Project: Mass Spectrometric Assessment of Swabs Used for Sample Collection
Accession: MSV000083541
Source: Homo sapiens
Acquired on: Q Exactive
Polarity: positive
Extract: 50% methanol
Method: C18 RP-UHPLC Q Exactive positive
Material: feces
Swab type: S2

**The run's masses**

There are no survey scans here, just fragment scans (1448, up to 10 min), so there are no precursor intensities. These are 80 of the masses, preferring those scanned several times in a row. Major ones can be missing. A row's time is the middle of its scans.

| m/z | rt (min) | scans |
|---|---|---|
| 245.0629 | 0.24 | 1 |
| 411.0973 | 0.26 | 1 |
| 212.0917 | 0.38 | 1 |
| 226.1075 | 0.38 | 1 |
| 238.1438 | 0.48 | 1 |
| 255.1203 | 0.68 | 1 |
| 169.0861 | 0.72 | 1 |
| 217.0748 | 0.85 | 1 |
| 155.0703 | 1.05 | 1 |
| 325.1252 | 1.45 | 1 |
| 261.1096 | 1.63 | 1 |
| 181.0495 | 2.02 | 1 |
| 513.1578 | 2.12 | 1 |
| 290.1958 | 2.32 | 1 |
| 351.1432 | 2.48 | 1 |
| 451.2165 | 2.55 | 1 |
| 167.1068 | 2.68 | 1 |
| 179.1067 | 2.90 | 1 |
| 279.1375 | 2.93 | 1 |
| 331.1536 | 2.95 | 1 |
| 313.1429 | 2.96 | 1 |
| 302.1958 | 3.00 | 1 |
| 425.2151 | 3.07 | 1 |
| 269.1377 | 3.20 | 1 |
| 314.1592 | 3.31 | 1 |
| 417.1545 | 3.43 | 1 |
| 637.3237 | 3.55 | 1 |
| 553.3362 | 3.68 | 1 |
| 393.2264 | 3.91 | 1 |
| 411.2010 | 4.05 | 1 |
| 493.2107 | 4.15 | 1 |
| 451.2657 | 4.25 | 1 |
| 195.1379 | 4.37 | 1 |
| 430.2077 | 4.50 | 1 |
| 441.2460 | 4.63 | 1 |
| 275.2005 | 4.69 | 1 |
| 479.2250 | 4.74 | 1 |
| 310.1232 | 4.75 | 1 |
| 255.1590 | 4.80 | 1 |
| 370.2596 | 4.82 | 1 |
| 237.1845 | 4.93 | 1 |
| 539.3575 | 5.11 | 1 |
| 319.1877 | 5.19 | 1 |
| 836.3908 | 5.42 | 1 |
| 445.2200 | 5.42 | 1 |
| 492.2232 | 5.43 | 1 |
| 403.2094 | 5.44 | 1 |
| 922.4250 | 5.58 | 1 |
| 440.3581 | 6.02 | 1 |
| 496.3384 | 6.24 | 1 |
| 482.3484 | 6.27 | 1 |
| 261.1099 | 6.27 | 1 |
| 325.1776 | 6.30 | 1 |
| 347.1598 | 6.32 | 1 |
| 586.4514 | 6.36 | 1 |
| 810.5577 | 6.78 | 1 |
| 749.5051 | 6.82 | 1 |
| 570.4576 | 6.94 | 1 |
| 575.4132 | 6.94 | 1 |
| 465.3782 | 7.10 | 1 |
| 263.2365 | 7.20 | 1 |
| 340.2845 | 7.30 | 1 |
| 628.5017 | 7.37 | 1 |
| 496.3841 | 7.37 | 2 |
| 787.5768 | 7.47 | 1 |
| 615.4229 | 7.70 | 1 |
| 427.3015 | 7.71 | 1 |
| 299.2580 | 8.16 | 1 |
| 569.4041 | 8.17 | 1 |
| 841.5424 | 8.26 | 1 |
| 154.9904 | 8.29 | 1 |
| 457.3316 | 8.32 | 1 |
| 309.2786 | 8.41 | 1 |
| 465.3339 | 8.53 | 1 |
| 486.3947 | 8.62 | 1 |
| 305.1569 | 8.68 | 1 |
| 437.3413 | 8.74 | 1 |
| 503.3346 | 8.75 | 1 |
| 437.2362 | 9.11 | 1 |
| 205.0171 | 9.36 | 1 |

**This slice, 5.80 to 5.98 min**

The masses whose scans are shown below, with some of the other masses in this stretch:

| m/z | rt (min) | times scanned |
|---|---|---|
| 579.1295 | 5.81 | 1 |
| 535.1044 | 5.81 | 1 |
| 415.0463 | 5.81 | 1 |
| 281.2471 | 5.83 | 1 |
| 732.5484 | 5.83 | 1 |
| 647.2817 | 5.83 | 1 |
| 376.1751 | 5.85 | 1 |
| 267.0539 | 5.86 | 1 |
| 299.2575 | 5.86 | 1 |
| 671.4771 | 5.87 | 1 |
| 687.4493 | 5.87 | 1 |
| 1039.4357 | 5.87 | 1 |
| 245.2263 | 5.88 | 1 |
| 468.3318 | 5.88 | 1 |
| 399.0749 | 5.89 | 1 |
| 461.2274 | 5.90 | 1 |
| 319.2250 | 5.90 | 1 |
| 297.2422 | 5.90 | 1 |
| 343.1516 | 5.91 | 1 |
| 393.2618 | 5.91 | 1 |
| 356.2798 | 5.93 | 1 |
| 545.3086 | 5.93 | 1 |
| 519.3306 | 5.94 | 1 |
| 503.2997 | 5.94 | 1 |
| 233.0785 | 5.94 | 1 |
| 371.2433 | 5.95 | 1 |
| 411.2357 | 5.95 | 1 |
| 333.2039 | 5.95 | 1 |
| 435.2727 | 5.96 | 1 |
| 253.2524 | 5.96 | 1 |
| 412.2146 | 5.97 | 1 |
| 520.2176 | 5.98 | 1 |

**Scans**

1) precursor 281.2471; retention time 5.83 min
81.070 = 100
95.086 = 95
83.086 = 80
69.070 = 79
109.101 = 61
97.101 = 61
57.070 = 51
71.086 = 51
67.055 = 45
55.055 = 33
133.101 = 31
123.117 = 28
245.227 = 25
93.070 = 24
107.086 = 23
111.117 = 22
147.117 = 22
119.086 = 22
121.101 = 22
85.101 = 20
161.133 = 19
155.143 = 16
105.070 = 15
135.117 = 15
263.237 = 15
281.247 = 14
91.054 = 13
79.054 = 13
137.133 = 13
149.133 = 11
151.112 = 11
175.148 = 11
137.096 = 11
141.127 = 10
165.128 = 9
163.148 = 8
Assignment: Composition C18H33O2+; not identified further. Estimated probability 1.00. Likely class: Fatty Acyls.
Annotated peaks:
55.055 C4H7+
57.070 C4H9+
67.055 C5H7+
69.070 C5H9+
71.086 C5H11+
79.054 C6H7+
81.070 C6H9+
83.086 C6H11+ loss of C12H22O2
85.101 C6H13+ loss of C12H20O2
91.054 C7H7+
93.070 C7H9+ loss of C11H24O2
95.086 C7H11+ loss of C11H22O2
97.101 C7H13+ loss of C11H20O2
105.070 C8H9+
107.086 C8H11+ loss of C10H22O2
109.101 C8H13+ loss of C10H20O2
111.117 C8H15+ loss of C10H18O2
119.086 C9H11+
121.101 C9H13+ loss of C9H20O2
123.117 C9H15+ loss of C9H18O2
133.101 C10H13+
135.117 C10H15+ loss of C8H18O2
137.096 C9H13O+ loss of C9H20O
137.133 C10H17+ loss of C8H16O2
141.127 C9H17O+ loss of C9H16O
147.117 C11H15+
149.133 C11H17+ loss of C7H16O2
151.112 C10H15O+ loss of C8H18O
155.143 C10H19O+ loss of C8H14O
163.148 C12H19+ loss of C6H14O2
165.128 C11H17O+ loss of C7H16O
245.227 C18H29+ loss of 2 H2O
263.237 C18H31O+ loss of H2O
281.247 C18H33O2+ (precursor)

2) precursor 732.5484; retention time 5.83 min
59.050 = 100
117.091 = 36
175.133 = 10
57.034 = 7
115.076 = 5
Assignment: Best structure, with high confidence: PPG (12), CC(O)COC(C)COC(C)COC(C)COC(C)COC(C)COC(C)COC(C)COC(C)COC(C)COC(C)COC(C)CO (C36H74O13, [M+NH4]+). Estimated probability 0.95. Likely class: Organooxygen compounds.
Annotated peaks:
57.034 C3H5O+
59.050 C3H7O+
115.076 C6H11O2+
117.091 C6H13O2+
175.133 C9H19O3+
Possible structures for C36H74O13 [M+NH4]+ (probability):
95% PPG (12), CC(O)COC(C)COC(C)COC(C)COC(C)COC(C)COC(C)COC(C)COC(C)COC(C)COC(C)COC(C)CO
5% not listed

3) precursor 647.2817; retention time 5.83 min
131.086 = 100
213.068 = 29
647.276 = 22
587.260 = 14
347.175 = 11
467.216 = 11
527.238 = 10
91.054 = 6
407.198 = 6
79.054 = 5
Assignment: Neutral losses: C2H4O2 to 587.260. Fragments with one fitting formula: 131.086 C10H11+, 91.054 C7H7+, 79.054 C6H7+. No confident formula. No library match.

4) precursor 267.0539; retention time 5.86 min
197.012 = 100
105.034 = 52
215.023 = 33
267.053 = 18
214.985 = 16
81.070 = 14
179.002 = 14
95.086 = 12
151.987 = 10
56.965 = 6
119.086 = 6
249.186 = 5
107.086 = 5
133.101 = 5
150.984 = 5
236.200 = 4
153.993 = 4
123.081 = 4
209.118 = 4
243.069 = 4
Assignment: Fragments with one fitting formula: 119.086 C9H11+, 107.086 C8H11+, 95.086 C7H11+, 81.070 C6H9+. Ranked ion formulas (unconfirmed): C10H13FKN2O3+ 0.17. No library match.

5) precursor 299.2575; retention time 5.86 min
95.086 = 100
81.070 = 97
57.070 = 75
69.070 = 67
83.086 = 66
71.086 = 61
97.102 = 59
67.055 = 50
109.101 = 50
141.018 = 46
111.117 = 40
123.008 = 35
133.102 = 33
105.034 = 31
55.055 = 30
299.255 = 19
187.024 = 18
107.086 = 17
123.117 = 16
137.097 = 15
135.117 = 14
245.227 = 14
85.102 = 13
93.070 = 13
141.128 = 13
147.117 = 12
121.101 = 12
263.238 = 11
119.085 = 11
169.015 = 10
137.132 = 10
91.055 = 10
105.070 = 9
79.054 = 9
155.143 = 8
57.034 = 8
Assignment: Composition C18H35O3+; not identified further. Estimated probability 1.00. Likely class: Fatty Acyls.
Annotated peaks:
55.055 C4H7+
57.034 C3H5O+
57.070 C4H9+
67.055 C5H7+
69.070 C5H9+
71.086 C5H11+
79.054 C6H7+
81.070 C6H9+
83.086 C6H11+
85.102 C6H13+
91.055 C7H7+
93.070 C7H9+
95.086 C7H11+
97.102 C7H13+
105.070 C8H9+
107.086 C8H11+
109.101 C8H13+ loss of C10H22O3
111.117 C8H15+ loss of C10H20O3
119.085 C9H11+
121.101 C9H13+
123.117 C9H15+ loss of C9H20O3
133.102 C10H13+
135.117 C10H15+
137.097 C9H13O+
137.132 C10H17+ loss of C8H18O3
141.128 C9H17O+ loss of C9H18O2
147.117 C11H15+
155.143 C10H19O+ loss of C8H16O2
245.227 C18H29+ loss of 3 H2O
263.238 C18H31O+ loss of 2 H2O
299.255 C18H35O3+ (precursor)

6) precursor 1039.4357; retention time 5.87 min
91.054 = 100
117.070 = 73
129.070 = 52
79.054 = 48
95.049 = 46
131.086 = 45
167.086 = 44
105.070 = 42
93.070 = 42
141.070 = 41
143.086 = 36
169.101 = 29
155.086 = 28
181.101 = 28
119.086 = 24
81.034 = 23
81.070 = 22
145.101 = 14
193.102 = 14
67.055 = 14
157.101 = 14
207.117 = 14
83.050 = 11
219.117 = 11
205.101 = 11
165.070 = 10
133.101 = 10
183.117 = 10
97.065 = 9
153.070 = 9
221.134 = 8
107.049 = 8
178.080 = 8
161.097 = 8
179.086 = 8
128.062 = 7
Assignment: Fragments with one fitting formula: 169.101 C13H13+, 157.101 C12H13+, 155.086 C12H11+, 153.070 C12H9+, 145.101 C11H13+, 143.086 C11H11+, 141.070 C11H9+, 133.101 C10H13+, 131.086 C10H11+, 129.070 C10H9+, 119.086 C9H11+, 117.070 C9H9+, 107.049 C7H7O+, 105.070 C8H9+, 97.065 C6H9O+, 95.049 C6H7O+, 93.070 C7H9+, 91.054 C7H7+, 83.050 C5H7O+, 81.070 C6H9+, 81.034 C5H5O+, 79.054 C6H7+, 67.055 C5H7+. Often a marker: 91.054 (benzyl or tropylium); isomers are possible. No confident formula. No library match.

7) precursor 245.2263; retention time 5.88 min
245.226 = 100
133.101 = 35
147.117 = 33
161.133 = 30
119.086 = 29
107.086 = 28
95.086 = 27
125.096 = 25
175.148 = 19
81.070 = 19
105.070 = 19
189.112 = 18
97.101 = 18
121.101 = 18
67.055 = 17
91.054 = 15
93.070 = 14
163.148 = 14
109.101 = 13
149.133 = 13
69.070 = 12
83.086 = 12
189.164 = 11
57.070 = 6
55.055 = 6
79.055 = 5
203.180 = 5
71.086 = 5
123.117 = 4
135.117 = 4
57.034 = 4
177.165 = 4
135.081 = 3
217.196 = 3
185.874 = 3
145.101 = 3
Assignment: Composition C18H29+; not identified further. Estimated probability 1.00.
Annotated peaks:
55.055 C4H7+ loss of C14H22
57.070 C4H9+ loss of C14H20
67.055 C5H7+ loss of C13H22
69.070 C5H9+ loss of C13H20
71.086 C5H11+ loss of C13H18
79.055 C6H7+ loss of C12H22
81.070 C6H9+ loss of C12H20
83.086 C6H11+ loss of C12H18
91.054 C7H7+ loss of C11H22
93.070 C7H9+ loss of C11H20
95.086 C7H11+ loss of C11H18
97.101 C7H13+ loss of C11H16
105.070 C8H9+ loss of C10H20
107.086 C8H11+ loss of C10H18
109.101 C8H13+ loss of C10H16
119.086 C9H11+ loss of C9H18
121.101 C9H13+ loss of C9H16
123.117 C9H15+ loss of C9H14
133.101 C10H13+ loss of C8H16
135.117 C10H15+ loss of C8H14
145.101 C11H13+ loss of C7H16
147.117 C11H15+ loss of C7H14
149.133 C11H17+ loss of C7H12
161.133 C12H17+ loss of C6H12
163.148 C12H19+ loss of C6H10
175.148 C13H19+ loss of C5H10
177.165 C13H21+ loss of C5H8
189.164 C14H21+ loss of C4H8
203.180 C15H23+ loss of C3H6
217.196 C16H25+ loss of C2H4
245.226 C18H29+ (precursor)

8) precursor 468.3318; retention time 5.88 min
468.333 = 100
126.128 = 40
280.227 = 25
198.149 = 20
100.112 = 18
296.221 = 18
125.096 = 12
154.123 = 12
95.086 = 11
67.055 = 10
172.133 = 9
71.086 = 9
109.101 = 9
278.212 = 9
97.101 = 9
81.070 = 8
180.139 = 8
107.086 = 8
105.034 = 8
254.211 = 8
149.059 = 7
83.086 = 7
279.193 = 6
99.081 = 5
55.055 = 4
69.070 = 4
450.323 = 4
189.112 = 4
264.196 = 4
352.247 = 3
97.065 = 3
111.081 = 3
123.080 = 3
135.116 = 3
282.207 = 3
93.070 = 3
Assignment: Tentative composition C26H46NO6+. Estimated probability 0.81.
Annotated peaks:
55.055 C4H7+
67.055 C5H7+
69.070 C5H9+
71.086 C5H11+
81.070 C6H9+
83.086 C6H11+
93.070 C7H9+
95.086 C7H11+
97.065 C6H9O+
97.101 C7H13+
99.081 C6H11O+
100.112 C6H14N+
105.034 C7H5O+
107.086 C8H11+
109.101 C8H13+
111.081 C7H11O+
123.080 C8H11O+
125.096 C8H13O+
126.128 C8H16N+
135.116 C10H15+
149.059 C9H9O2+
154.123 C9H16NO+
172.133 C9H18NO2+
180.139 C11H18NO+
189.112 C9H17O4+
198.149 C11H20NO2+
254.211 C15H28NO2+
264.196 C16H26NO2+
278.212 C17H28NO2+ loss of C9H18O4
280.227 C17H30NO2+ loss of C9H16O4
282.207 C16H28NO3+ loss of C10H18O3
296.221 C17H30NO3+ loss of C9H16O3
450.323 C26H44NO5+ loss of H2O
468.333 C26H46NO6+ (precursor)

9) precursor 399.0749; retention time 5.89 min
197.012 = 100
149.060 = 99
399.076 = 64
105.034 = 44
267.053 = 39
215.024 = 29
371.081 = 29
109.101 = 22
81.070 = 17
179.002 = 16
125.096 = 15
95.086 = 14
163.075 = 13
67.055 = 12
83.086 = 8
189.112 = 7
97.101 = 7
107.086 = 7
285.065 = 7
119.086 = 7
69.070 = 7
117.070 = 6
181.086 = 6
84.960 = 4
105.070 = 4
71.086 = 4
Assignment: Neutral losses: CO to 371.081. Fragments with one fitting formula: 125.096 C8H13O+, 119.086 C9H11+, 117.070 C9H9+, 109.101 C8H13+, 107.086 C8H11+, 97.101 C7H13+, 95.086 C7H11+, 83.086 C6H11+, 81.070 C6H9+, 69.070 C5H9+, 67.055 C5H7+. Ranked ion formulas (unconfirmed): C18H15N4O5S+ 0.24; C17H19O9S+ 0.19. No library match.

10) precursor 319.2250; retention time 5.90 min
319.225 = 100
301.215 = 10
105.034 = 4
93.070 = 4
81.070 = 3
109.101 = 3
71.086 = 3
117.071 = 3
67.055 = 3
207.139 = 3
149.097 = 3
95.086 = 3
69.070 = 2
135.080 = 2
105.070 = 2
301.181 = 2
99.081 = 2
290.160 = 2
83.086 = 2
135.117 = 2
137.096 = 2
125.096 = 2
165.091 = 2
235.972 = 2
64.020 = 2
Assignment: Neutral losses: H2O to 301.215. Fragments with one fitting formula: 137.096 C9H13O+, 135.117 C10H15+, 135.080 C9H11O+, 125.096 C8H13O+, 117.071 C9H9+, 109.101 C8H13+, 105.070 C8H9+, 99.081 C6H11O+, 95.086 C7H11+, 93.070 C7H9+, 83.086 C6H11+, 81.070 C6H9+, 71.086 C5H11+, 69.070 C5H9+, 67.055 C5H7+. Ranked ion formulas (unconfirmed): C18H32NaO3+ 0.13. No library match. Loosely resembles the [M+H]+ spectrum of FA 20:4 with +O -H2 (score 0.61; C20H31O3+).

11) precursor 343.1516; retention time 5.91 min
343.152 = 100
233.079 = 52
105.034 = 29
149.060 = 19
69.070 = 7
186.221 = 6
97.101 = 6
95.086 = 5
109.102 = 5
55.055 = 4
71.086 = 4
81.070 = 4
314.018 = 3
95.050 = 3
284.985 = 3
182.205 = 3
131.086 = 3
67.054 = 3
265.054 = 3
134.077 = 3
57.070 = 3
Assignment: C18H24NaO5+; most likely C18H24O5 as [M+Na]+. No structure assigned. Estimated probability 0.81. Likely class: Benzene and substituted derivatives.
Annotated peaks:
55.055 C4H7+
57.070 C4H9+
67.054 C5H7+
69.070 C5H9+
71.086 C5H11+
81.070 C6H9+
95.050 C6H7O+
95.086 C7H11+
97.101 C7H13+
105.034 C7H5O+
109.102 C8H13+
131.086 C10H11+
149.060 C9H9O2+ loss of C9H15NaO3
233.079 C11H14NaO4+ loss of C7H10O
343.152 C18H24NaO5+ (precursor)

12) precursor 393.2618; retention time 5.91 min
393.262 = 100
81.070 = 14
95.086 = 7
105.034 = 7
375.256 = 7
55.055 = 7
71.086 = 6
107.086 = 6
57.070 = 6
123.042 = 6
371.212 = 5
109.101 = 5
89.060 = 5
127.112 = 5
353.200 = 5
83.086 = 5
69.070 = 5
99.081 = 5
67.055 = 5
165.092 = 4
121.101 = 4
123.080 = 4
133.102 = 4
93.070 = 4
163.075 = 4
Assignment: Tentative composition C21H38NaO5+. Another ion of the same compound would help confirm this. Estimated probability 0.54.
Annotated peaks:
55.055 C4H7+
57.070 C4H9+
67.055 C5H7+
69.070 C5H9+
71.086 C5H11+
81.070 C6H9+
83.086 C6H11+
93.070 C7H9+
95.086 C7H11+
99.081 C6H11O+
105.034 C7H5O+
107.086 C8H11+
109.101 C8H13+
121.101 C9H13+
123.042 C5H8NaO2+
123.080 C8H11O+
127.112 C8H15O+
133.102 C10H13+
163.075 C10H11O2+
165.092 C10H13O2+
393.262 C21H38NaO5+ (precursor)

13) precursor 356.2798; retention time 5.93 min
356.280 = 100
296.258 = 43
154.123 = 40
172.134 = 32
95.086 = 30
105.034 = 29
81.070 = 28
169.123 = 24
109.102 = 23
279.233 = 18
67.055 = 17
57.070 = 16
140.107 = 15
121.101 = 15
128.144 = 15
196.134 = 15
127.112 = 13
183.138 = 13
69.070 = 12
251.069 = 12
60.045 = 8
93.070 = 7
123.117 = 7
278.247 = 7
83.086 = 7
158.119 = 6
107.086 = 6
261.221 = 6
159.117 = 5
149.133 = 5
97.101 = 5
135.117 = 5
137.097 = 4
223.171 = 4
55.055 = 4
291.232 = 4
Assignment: Composition C20H38NO4+; not identified further. Estimated probability 0.99.
Annotated peaks:
55.055 C4H7+
57.070 C4H9+
60.045 C2H6NO+
67.055 C5H7+
69.070 C5H9+
81.070 C6H9+
83.086 C6H11+
93.070 C7H9+
95.086 C7H11+
97.101 C7H13+
105.034 C7H5O+
107.086 C8H11+
109.102 C8H13+
121.101 C9H13+
123.117 C9H15+
127.112 C8H15O+
128.144 C8H18N+
135.117 C10H15+
137.097 C9H13O+
140.107 C8H14NO+
149.133 C11H17+
154.123 C9H16NO+
158.119 C8H16NO2+ loss of C12H22O2
159.117 C12H15+
169.123 C10H17O2+ loss of C10H21NO2
172.134 C9H18NO2+ loss of C11H20O2
183.138 C11H19O2+ loss of C9H19NO2
196.134 C11H18NO2+ loss of C9H20O2
261.221 C18H29O+
278.247 C18H32NO+ loss of C2H6O3
279.233 C18H31O2+ loss of C2H7NO2
291.232 C19H31O2+
296.258 C18H34NO2+ loss of C2H4O2
356.280 C20H38NO4+ (precursor)

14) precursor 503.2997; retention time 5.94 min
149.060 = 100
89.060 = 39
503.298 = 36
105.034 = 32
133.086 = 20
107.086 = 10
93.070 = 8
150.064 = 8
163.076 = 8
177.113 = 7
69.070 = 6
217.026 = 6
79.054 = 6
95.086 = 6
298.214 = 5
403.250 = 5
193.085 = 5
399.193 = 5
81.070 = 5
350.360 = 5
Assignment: Fragments with one fitting formula: 133.086 C6H13O3+, 107.086 C8H11+, 95.086 C7H11+, 93.070 C7H9+, 89.060 C4H9O2+, 81.070 C6H9+, 79.054 C6H7+, 69.070 C5H9+. Often a marker: 133.086 (polyethylene glycol unit), 89.060 (polyethylene glycol unit); isomers are possible. No confident formula. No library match.

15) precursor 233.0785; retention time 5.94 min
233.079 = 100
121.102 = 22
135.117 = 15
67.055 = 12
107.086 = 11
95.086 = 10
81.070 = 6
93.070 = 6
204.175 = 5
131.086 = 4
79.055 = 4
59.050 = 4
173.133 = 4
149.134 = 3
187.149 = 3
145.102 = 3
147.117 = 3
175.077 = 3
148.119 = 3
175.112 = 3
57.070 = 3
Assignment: C11H14NaO4+; most likely C11H14O4 as [M+Na]+. No structure assigned. Estimated probability 0.90.
Annotated peaks:
57.070 C4H9+ loss of C7H5NaO4
59.050 C3H7O+ loss of C8H7NaO3
67.055 C5H7+ loss of C6H7NaO4
79.055 C6H7+ loss of C5H7NaO4
81.070 C6H9+ loss of C5H5NaO4
93.070 C7H9+ loss of C4H5NaO4
95.086 C7H11+ loss of C4H3NaO4
107.086 C8H11+ loss of C3H3NaO4
121.102 C9H13+ loss of C2HNaO4
131.086 C10H11+ loss of CH3NaO4
233.079 C11H14NaO4+ (precursor)

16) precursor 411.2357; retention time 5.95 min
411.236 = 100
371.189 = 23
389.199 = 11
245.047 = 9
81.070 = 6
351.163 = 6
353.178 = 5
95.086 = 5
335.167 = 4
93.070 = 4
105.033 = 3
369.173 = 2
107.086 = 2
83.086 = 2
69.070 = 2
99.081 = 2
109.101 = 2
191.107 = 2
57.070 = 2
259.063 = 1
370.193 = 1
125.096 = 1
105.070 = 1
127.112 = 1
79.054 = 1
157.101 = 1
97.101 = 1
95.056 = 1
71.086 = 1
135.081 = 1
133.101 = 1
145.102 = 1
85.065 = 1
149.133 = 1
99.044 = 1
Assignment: Tentative composition C20H36NaO7+. This scan alone may not settle the call.

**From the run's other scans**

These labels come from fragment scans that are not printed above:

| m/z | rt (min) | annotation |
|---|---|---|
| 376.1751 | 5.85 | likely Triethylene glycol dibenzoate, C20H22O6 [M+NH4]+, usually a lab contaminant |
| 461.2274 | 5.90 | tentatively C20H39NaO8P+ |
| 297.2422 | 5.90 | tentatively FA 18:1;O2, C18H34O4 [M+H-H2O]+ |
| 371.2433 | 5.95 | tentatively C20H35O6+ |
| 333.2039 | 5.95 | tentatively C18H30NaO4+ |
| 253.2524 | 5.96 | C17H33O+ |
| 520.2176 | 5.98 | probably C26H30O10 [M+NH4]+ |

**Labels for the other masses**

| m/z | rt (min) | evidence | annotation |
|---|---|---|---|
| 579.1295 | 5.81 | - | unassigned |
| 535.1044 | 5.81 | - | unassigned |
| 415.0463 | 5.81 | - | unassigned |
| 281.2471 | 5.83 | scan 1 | C18H33O2+ |
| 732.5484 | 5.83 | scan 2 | PPG (12), C36H74O13 [M+NH4]+, usually a lab contaminant |
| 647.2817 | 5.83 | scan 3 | unassigned |
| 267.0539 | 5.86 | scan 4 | unassigned |
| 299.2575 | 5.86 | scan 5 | C18H35O3+ |
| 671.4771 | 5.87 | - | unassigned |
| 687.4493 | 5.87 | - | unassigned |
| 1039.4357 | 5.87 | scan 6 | unassigned |
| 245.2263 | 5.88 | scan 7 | C18H29+ |
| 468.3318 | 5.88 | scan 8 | tentatively C26H46NO6+ |
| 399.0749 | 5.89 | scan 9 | unassigned |
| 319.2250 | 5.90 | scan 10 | unassigned |
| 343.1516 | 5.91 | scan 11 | probably C18H24O5 [M+Na]+ |
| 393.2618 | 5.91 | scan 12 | tentatively C21H38NaO5+ |
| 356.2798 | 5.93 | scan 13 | C20H38NO4+ |
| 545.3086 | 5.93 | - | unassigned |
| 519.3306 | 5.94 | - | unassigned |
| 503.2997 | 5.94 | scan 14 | unassigned |
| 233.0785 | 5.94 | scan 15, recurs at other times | probably C11H14O4 [M+Na]+ (perhaps background, or a peak's tail) |
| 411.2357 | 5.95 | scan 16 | tentatively C20H36NaO7+ |
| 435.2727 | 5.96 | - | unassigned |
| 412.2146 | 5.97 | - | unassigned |